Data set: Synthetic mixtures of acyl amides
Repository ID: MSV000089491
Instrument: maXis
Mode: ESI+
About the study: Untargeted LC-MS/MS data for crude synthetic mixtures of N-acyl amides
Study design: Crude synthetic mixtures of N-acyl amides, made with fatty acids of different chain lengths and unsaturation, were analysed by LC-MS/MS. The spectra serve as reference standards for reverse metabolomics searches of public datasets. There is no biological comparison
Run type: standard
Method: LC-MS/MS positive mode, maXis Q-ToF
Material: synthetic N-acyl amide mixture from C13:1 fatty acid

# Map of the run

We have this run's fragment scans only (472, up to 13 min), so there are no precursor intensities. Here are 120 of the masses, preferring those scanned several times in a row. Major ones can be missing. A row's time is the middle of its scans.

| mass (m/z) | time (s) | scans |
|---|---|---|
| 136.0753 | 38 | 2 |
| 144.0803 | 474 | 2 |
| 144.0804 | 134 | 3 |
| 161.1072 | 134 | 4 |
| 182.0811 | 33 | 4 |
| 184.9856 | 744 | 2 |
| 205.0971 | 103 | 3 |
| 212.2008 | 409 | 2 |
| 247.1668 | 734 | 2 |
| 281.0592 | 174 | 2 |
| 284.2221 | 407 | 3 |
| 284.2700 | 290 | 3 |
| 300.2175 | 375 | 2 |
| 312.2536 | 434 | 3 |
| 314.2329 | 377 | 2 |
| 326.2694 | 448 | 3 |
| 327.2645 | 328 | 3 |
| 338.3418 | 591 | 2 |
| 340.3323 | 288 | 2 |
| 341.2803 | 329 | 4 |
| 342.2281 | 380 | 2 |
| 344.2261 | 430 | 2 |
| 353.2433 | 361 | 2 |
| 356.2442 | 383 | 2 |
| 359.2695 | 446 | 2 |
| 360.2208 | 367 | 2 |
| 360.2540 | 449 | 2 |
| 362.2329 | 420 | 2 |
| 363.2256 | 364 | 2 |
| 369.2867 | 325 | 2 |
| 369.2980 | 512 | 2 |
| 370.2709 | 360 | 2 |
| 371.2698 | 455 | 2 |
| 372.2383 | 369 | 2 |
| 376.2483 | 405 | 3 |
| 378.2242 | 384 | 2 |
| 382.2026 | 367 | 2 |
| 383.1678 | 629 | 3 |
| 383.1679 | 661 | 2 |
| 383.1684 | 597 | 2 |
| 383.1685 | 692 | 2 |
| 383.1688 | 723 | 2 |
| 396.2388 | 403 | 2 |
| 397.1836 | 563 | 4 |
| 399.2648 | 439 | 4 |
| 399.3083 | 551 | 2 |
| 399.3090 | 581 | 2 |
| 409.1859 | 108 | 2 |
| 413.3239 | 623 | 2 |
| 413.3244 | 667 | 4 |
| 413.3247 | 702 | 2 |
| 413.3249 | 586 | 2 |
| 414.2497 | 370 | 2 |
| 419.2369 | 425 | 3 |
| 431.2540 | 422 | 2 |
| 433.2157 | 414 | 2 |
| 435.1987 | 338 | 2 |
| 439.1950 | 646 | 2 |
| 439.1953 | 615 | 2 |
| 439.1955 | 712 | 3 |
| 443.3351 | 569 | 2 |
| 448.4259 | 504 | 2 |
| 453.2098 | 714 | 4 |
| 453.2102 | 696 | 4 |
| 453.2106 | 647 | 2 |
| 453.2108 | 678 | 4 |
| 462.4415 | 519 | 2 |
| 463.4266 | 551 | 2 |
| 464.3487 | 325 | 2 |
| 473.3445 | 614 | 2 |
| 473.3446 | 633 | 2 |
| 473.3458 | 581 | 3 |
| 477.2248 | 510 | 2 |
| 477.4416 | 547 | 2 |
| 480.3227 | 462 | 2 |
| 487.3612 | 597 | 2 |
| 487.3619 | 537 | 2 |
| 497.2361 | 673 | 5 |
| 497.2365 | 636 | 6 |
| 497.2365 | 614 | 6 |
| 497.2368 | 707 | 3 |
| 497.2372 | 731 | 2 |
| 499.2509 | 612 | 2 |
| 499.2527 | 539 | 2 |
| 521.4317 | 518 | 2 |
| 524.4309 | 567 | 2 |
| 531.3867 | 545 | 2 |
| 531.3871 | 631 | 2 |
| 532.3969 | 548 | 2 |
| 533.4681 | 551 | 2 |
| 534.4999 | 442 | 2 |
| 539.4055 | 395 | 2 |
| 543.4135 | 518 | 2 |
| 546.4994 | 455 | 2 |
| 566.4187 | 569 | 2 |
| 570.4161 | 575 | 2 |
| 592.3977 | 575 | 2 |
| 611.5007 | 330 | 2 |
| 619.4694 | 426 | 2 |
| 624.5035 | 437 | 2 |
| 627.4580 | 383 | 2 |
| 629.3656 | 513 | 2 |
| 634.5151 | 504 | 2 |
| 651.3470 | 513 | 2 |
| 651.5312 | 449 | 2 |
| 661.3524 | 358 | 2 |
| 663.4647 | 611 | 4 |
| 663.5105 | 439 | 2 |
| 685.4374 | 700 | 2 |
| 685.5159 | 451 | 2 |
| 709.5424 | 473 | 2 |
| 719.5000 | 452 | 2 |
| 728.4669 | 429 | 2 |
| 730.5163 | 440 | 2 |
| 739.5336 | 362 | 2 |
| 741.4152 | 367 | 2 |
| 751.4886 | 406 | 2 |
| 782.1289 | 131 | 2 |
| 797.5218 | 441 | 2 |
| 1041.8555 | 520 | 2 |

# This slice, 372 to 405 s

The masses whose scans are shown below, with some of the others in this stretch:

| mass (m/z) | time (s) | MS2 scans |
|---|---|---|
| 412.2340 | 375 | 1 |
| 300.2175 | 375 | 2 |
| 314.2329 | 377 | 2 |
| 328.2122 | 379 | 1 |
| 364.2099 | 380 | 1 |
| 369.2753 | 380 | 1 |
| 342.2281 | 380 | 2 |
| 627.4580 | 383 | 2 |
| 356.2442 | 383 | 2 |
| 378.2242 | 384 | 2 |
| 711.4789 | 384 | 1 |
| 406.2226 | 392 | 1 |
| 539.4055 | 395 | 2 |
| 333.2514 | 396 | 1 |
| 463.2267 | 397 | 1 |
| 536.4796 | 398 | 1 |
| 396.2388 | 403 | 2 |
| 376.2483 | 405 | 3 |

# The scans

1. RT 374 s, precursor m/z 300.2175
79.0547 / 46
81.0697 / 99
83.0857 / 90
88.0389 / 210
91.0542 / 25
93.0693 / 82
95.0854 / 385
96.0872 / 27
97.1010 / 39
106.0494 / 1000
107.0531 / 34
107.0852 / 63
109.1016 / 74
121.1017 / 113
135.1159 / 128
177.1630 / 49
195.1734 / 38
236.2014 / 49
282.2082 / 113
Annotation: C16H30NO4+; most likely C16H29NO4 as [M+H]+. No structure assigned. Class: Carboxylic acids and derivatives.
Annotated peaks: 79.0547: C6H7+ | 81.0697: C6H9+ | 83.0857: C6H11+ | 88.0389: C3H6NO2+ | 93.0693: C7H9+ | 95.0854: C7H11+ | 106.0494: C3H8NO3+ | 107.0852: C8H11+ | 109.1016: C8H13+ | 121.1017: C9H13+ | 135.1159: C10H15+ | 177.1630: C13H21+

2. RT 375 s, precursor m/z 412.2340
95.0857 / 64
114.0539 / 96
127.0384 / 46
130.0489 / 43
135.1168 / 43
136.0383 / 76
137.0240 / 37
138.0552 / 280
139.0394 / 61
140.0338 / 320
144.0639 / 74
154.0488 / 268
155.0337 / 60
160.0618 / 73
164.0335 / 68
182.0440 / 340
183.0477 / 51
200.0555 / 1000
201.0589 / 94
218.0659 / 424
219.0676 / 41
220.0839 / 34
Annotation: Tentative composition C21H34NO7+.
Annotated peaks: 95.0857: C7H11+ | 114.0539: C5H8NO2+ | 127.0384: C6H7O3+ | 130.0489: C5H8NO3+ | 135.1168: C10H15+ | 136.0383: C7H6NO2+ | 138.0552: C7H8NO2+ | 139.0394: C7H7O3+ | 140.0338: C6H6NO3+ | 154.0488: C7H8NO3+ | 155.0337: C7H7O4+ | 164.0335: C8H6NO3+ | 182.0440: C8H8NO4+ | 200.0555: C8H10NO5+ | 218.0659: C8H12NO6+
Structure candidates for C21H33NO7 [M+H]+, most likely first: CC(C)(C)OC(=O)NC1(C(=O)OC(C)(C)C)CC(=O)C2C(C(=O)OC(C)(C)C)C21: 40% | none of these: 60%

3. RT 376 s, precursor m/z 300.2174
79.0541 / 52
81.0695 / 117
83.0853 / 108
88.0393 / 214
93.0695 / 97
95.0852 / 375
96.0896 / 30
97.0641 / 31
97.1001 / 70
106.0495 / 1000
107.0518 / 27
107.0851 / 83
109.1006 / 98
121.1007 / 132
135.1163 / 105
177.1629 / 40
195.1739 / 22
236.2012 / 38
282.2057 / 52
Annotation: C16H30NO4+; most likely C16H29NO4 as [M+H]+. No structure assigned. Class: Carboxylic acids and derivatives.
Annotated peaks: 79.0541: C6H7+ | 81.0695: C6H9+ | 83.0853: C6H11+ | 88.0393: C3H6NO2+ | 93.0695: C7H9+ | 95.0852: C7H11+ | 97.1001: C7H13+ | 106.0495: C3H8NO3+ | 107.0851: C8H11+ | 109.1006: C8H13+ | 121.1007: C9H13+ | 135.1163: C10H15+ | 177.1629: C13H21+ | 282.2057: C16H28NO3+

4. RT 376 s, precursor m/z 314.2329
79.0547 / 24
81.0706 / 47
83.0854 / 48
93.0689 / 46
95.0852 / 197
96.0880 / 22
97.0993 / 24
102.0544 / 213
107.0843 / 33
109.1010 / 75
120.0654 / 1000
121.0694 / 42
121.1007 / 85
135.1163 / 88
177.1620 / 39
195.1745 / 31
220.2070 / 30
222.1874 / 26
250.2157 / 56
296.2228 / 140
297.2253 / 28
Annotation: The ion is C17H32NO4+. Class: Carboxylic acids and derivatives.
Annotated peaks: 81.0706: C6H9+ | 83.0854: C6H11+ | 93.0689: C7H9+ | 95.0852: C7H11+ | 102.0544: C4H8NO2+ | 109.1010: C8H13+ | 120.0654: C4H10NO3+ | 121.1007: C9H13+ | 135.1163: C10H15+ | 250.2157: C16H28NO+

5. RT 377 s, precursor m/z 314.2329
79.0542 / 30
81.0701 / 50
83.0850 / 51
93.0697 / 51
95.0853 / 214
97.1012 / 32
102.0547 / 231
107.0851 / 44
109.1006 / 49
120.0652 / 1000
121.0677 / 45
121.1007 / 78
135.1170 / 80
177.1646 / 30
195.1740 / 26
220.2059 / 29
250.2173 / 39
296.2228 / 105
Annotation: The ion is C17H32NO4+.
Annotated peaks: 81.0701: C6H9+ | 83.0850: C6H11+ | 93.0697: C7H9+ | 95.0853: C7H11+ | 102.0547: C4H8NO2+ | 107.0851: C8H11+ | 109.1006: C8H13+ | 120.0652: C4H10NO3+ | 121.1007: C9H13+ | 135.1170: C10H15+

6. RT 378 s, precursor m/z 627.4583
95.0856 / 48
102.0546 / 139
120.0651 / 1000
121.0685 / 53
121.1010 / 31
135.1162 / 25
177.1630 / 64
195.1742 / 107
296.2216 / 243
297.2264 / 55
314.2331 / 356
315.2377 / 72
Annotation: The ion is C34H63N2O8+. Class: Carboxylic acids and derivatives. This ion alone may not settle the call.
Annotated peaks: 95.0856: C7H11+ | 102.0546: C4H8NO2+ | 120.0651: C4H10NO3+ | 177.1630: C13H21+ | 195.1742: C13H23O+ | 296.2216: C17H30NO3+ | 314.2331: C17H32NO4+

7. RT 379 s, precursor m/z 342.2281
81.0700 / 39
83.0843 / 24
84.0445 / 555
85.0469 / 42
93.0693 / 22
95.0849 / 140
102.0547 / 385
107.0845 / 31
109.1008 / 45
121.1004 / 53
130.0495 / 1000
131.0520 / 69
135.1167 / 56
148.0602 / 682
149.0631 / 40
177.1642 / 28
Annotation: The ion is C18H32NO5+. Class: Carboxylic acids and derivatives.
Annotated peaks: 84.0445: C4H6NO+ | 95.0849: C7H11+ | 102.0547: C4H8NO2+ | 109.1008: C8H13+ | 121.1004: C9H13+ | 130.0495: C5H8NO3+ | 135.1167: C10H15+ | 148.0602: C5H10NO4+

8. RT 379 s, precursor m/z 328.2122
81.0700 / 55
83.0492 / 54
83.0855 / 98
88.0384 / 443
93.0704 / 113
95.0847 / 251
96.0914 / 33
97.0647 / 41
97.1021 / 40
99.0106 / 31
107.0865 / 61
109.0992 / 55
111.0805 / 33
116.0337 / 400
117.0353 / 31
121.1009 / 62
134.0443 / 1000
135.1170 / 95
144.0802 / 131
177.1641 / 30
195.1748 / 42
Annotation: [M+H]+ of FA 13:1 amide of aspartic acid, C17H29NO5; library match, given at the level the spectrum supports.
Annotated peaks: 81.0700: C6H9+ | 83.0492: C5H7O+ | 83.0855: C6H11+ | 88.0384: C3H6NO2+ | 93.0704: C7H9+ | 95.0847: C7H11+ | 97.0647: C6H9O+ | 111.0805: C7H11O+ | 116.0337: C4H6NO3+ | 121.1009: C9H13+ | 134.0443: C4H8NO4+ | 135.1170: C10H15+ | 144.0802: C10H10N+ | 177.1641: C13H21+

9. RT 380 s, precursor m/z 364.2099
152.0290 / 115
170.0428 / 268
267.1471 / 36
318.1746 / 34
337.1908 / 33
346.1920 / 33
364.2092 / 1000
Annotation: The ion is C18H31NNaO5+. This ion alone may not settle the call.
Annotated peaks: 170.0428: C5H9NNaO4+ | 267.1471: C14H21NO4+• | 364.2092: precursor

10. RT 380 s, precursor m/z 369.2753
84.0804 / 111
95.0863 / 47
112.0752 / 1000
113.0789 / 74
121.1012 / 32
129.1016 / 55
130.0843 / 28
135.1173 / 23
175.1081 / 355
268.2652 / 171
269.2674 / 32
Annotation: C20H37N2O4+; most likely C20H36N2O4 as [M+H]+. No structure assigned.
Annotated peaks: 84.0804: C5H10N+ | 112.0752: C6H10NO+ | 129.1016: C6H13N2O+ | 175.1081: C7H15N2O3+

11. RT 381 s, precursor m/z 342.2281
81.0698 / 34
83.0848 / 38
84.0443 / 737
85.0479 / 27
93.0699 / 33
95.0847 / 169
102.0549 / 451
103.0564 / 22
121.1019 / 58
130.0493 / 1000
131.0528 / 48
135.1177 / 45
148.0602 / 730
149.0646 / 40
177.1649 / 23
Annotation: The ion is C18H32NO5+.
Annotated peaks: 84.0443: C4H6NO+ | 95.0847: C7H11+ | 102.0549: C4H8NO2+ | 130.0493: C5H8NO3+ | 148.0602: C5H10NO4+

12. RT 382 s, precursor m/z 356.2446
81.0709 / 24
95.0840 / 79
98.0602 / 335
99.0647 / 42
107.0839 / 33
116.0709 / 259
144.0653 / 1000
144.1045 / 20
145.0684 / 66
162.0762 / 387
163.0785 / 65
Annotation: [M+H]+ of FA 13:1 amide of aminoadipate, C19H33NO5; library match, given at the level the spectrum supports. Compound class: N-acyl amide.
Annotated peaks: 98.0602: C5H8NO+ | 116.0709: C5H10NO2+ | 144.0653: C6H10NO3+ | 162.0762: C6H12NO4+

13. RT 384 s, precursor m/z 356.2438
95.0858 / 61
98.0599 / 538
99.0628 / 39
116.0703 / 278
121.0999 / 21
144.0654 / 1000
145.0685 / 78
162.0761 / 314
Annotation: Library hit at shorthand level: FA 13:1 amide of aminoadipate | C19H33NO5 | [M+H]+. (N-acyl amide).
Annotated peaks: 95.0858: C7H11+ | 98.0599: C5H8NO+ | 116.0703: C5H10NO2+ | 121.0999: C9H13+ | 144.0654: C6H10NO3+ | 162.0761: C6H12NO4+

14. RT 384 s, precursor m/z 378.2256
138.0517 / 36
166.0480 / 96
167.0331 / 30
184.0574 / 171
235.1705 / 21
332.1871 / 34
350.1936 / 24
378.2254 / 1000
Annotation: Likely the lipid FA 13:1 amide of aminoadipate (C19H33NO5, [M+Na]+). This ion alone may not settle the call.
Annotated peaks: 138.0517: C5H9NNaO2+ | 166.0480: C6H9NNaO3+ | 167.0331: C8H7O4+ | 184.0574: C6H11NNaO4+ | 350.1936: C17H29NNaO5+ | 378.2254: precursor

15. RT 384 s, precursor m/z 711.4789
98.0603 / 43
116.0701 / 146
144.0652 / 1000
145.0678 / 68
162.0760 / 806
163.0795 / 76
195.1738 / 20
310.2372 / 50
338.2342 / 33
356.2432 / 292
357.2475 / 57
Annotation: Elutes with scan 12, and together they fit one molecule, C19H33NO5, as [M+H]+ there and [2M+H]+ here. A weak lead: FA 13:1 amide of aminoadipate, C19H33NO5, [2M+H]+. This ion alone may not settle the call.
Annotated peaks: 98.0603: C5H8NO+ | 116.0701: C5H10NO2+ | 144.0652: C6H10NO3+ | 162.0760: C6H12NO4+ | 310.2372: C18H32NO3+ | 356.2432: C19H34NO5+

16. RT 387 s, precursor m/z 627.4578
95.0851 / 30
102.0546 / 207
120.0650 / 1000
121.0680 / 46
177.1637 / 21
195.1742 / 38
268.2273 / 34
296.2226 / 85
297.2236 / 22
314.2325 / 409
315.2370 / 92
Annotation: Fragments with one fitting formula: 120.0650 C4H10NO3+, 102.0546 C4H8NO2+.

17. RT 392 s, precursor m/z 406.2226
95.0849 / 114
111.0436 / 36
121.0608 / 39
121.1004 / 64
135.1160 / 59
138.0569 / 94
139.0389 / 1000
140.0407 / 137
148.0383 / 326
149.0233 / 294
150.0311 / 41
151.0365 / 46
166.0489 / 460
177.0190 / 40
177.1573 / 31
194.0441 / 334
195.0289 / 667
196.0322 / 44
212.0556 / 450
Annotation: Tentative composition C22H32NO6+.
Annotated peaks: 95.0849: C7H11+ | 121.1004: C9H13+ | 135.1160: C10H15+ | 139.0389: C7H7O3+ | 148.0383: C8H6NO2+ | 149.0233: C8H5O3+ | 166.0489: C8H8NO3+ | 194.0441: C9H8NO4+ | 195.0289: C9H7O5+ | 212.0556: C9H10NO5+

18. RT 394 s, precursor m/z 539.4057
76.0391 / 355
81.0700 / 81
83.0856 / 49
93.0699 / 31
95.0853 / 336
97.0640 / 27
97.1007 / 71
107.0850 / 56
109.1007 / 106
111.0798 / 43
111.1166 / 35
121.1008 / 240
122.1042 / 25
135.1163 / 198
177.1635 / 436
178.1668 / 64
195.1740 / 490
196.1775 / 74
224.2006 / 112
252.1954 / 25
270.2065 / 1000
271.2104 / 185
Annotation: Tentative composition C30H55N2O6+.
Annotated peaks: 76.0391: C2H6NO2+ | 81.0700: C6H9+ | 83.0856: C6H11+ | 95.0853: C7H11+ | 97.1007: C7H13+ | 107.0850: C8H11+ | 109.1007: C8H13+ | 111.0798: C7H11O+ | 121.1008: C9H13+ | 135.1163: C10H15+ | 177.1635: C13H21+ | 195.1740: C13H23O+ | 224.2006: C14H26NO+ | 270.2065: C15H28NO3+

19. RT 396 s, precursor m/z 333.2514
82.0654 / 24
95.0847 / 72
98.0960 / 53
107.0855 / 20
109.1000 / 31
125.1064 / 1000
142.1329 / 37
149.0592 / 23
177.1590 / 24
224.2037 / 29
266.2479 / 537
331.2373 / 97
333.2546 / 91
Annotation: Fragments with one fitting formula: 125.1064 C7H13N2+, 98.0960 C6H12N+, 95.0847 C7H11+.

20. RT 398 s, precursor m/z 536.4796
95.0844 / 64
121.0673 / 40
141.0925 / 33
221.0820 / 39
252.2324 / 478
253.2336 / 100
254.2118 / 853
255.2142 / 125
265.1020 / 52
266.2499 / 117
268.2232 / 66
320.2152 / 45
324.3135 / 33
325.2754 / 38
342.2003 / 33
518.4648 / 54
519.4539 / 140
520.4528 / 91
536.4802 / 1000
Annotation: Tentative formulas, best first: C32H62N3O3+, score 0.77. If right, neutral C32H61N3O3, [M+H]+. If C32H62N3O3+: fragment formulas: 518.4648 C32H60N3O2+, 254.2118 C15H28NO2+, 252.2324 C16H30NO+, 95.0844 C7H11+.

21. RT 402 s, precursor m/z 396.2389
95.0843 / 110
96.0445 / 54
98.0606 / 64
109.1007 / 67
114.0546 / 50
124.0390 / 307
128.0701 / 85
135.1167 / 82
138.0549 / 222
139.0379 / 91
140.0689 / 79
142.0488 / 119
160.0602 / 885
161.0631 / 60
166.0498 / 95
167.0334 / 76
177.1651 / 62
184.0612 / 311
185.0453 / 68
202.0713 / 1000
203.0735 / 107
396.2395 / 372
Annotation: Fragments with one fitting formula: 142.0488 C6H8NO3+, 138.0549 C7H8NO2+, 135.1167 C10H15+, 128.0701 C6H10NO2+, 124.0390 C6H6NO2+, 109.1007 C8H13+, 96.0445 C5H6NO+.

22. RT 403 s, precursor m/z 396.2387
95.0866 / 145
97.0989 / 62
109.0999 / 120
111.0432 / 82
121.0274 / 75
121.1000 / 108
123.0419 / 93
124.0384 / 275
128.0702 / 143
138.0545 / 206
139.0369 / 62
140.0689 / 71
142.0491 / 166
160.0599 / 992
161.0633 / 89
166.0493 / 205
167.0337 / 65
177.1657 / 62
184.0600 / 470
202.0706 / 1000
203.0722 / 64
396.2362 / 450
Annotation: Tentative formulas, best first: C21H34NO6+, score 0.73. If C21H34NO6+: fragment formulas: 202.0706 C8H12NO5+, 184.0600 C8H10NO4+, 167.0337 C8H7O4+, 166.0493 C8H8NO3+, 160.0599 C6H10NO4+, 121.1000 C9H13+, 121.0274 C7H5O2+, 111.0432 C6H7O2+, 109.0999 C8H13+.

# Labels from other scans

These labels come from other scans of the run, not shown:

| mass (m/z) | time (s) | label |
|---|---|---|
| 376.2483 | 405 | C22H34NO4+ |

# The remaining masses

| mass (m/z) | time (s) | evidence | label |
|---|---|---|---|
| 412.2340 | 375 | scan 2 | tentatively C21H34NO7+ |
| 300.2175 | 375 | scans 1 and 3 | probably C16H29NO4 [M+H]+ |
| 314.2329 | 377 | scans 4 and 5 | C17H32NO4+ |
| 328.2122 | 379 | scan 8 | putatively FA 13:1 amide of aspartic acid, C17H29NO5 [M+H]+ |
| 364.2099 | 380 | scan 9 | probably C18H31NNaO5+ |
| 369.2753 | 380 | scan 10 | probably C20H36N2O4 [M+H]+ |
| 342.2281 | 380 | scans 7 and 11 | C18H32NO5+ |
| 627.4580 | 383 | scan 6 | probably C34H63N2O8+ |
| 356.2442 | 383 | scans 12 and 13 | putatively FA 13:1 amide of aminoadipate, C19H33NO5 [M+H]+ |
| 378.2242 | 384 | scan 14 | likely FA 13:1 amide of aminoadipate, C19H33NO5 [M+Na]+ |
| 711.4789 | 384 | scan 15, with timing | probably [2M+H]+ of the molecule that gives 356.2442 (putatively FA 13:1 amide of aminoadipate) |
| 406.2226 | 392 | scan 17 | tentatively C22H32NO6+ |
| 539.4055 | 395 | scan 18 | tentatively C30H55N2O6+ |
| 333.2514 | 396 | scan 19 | unassigned |
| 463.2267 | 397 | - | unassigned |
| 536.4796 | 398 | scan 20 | unassigned |
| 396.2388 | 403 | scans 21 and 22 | unassigned |

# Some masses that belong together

- At 383 s, 2 masses probably come from one molecule, putatively FA 13:1 amide of aminoadipate (C19H33NO5): 356.2442 [M+H]+ and 711.4789 [2M+H]+.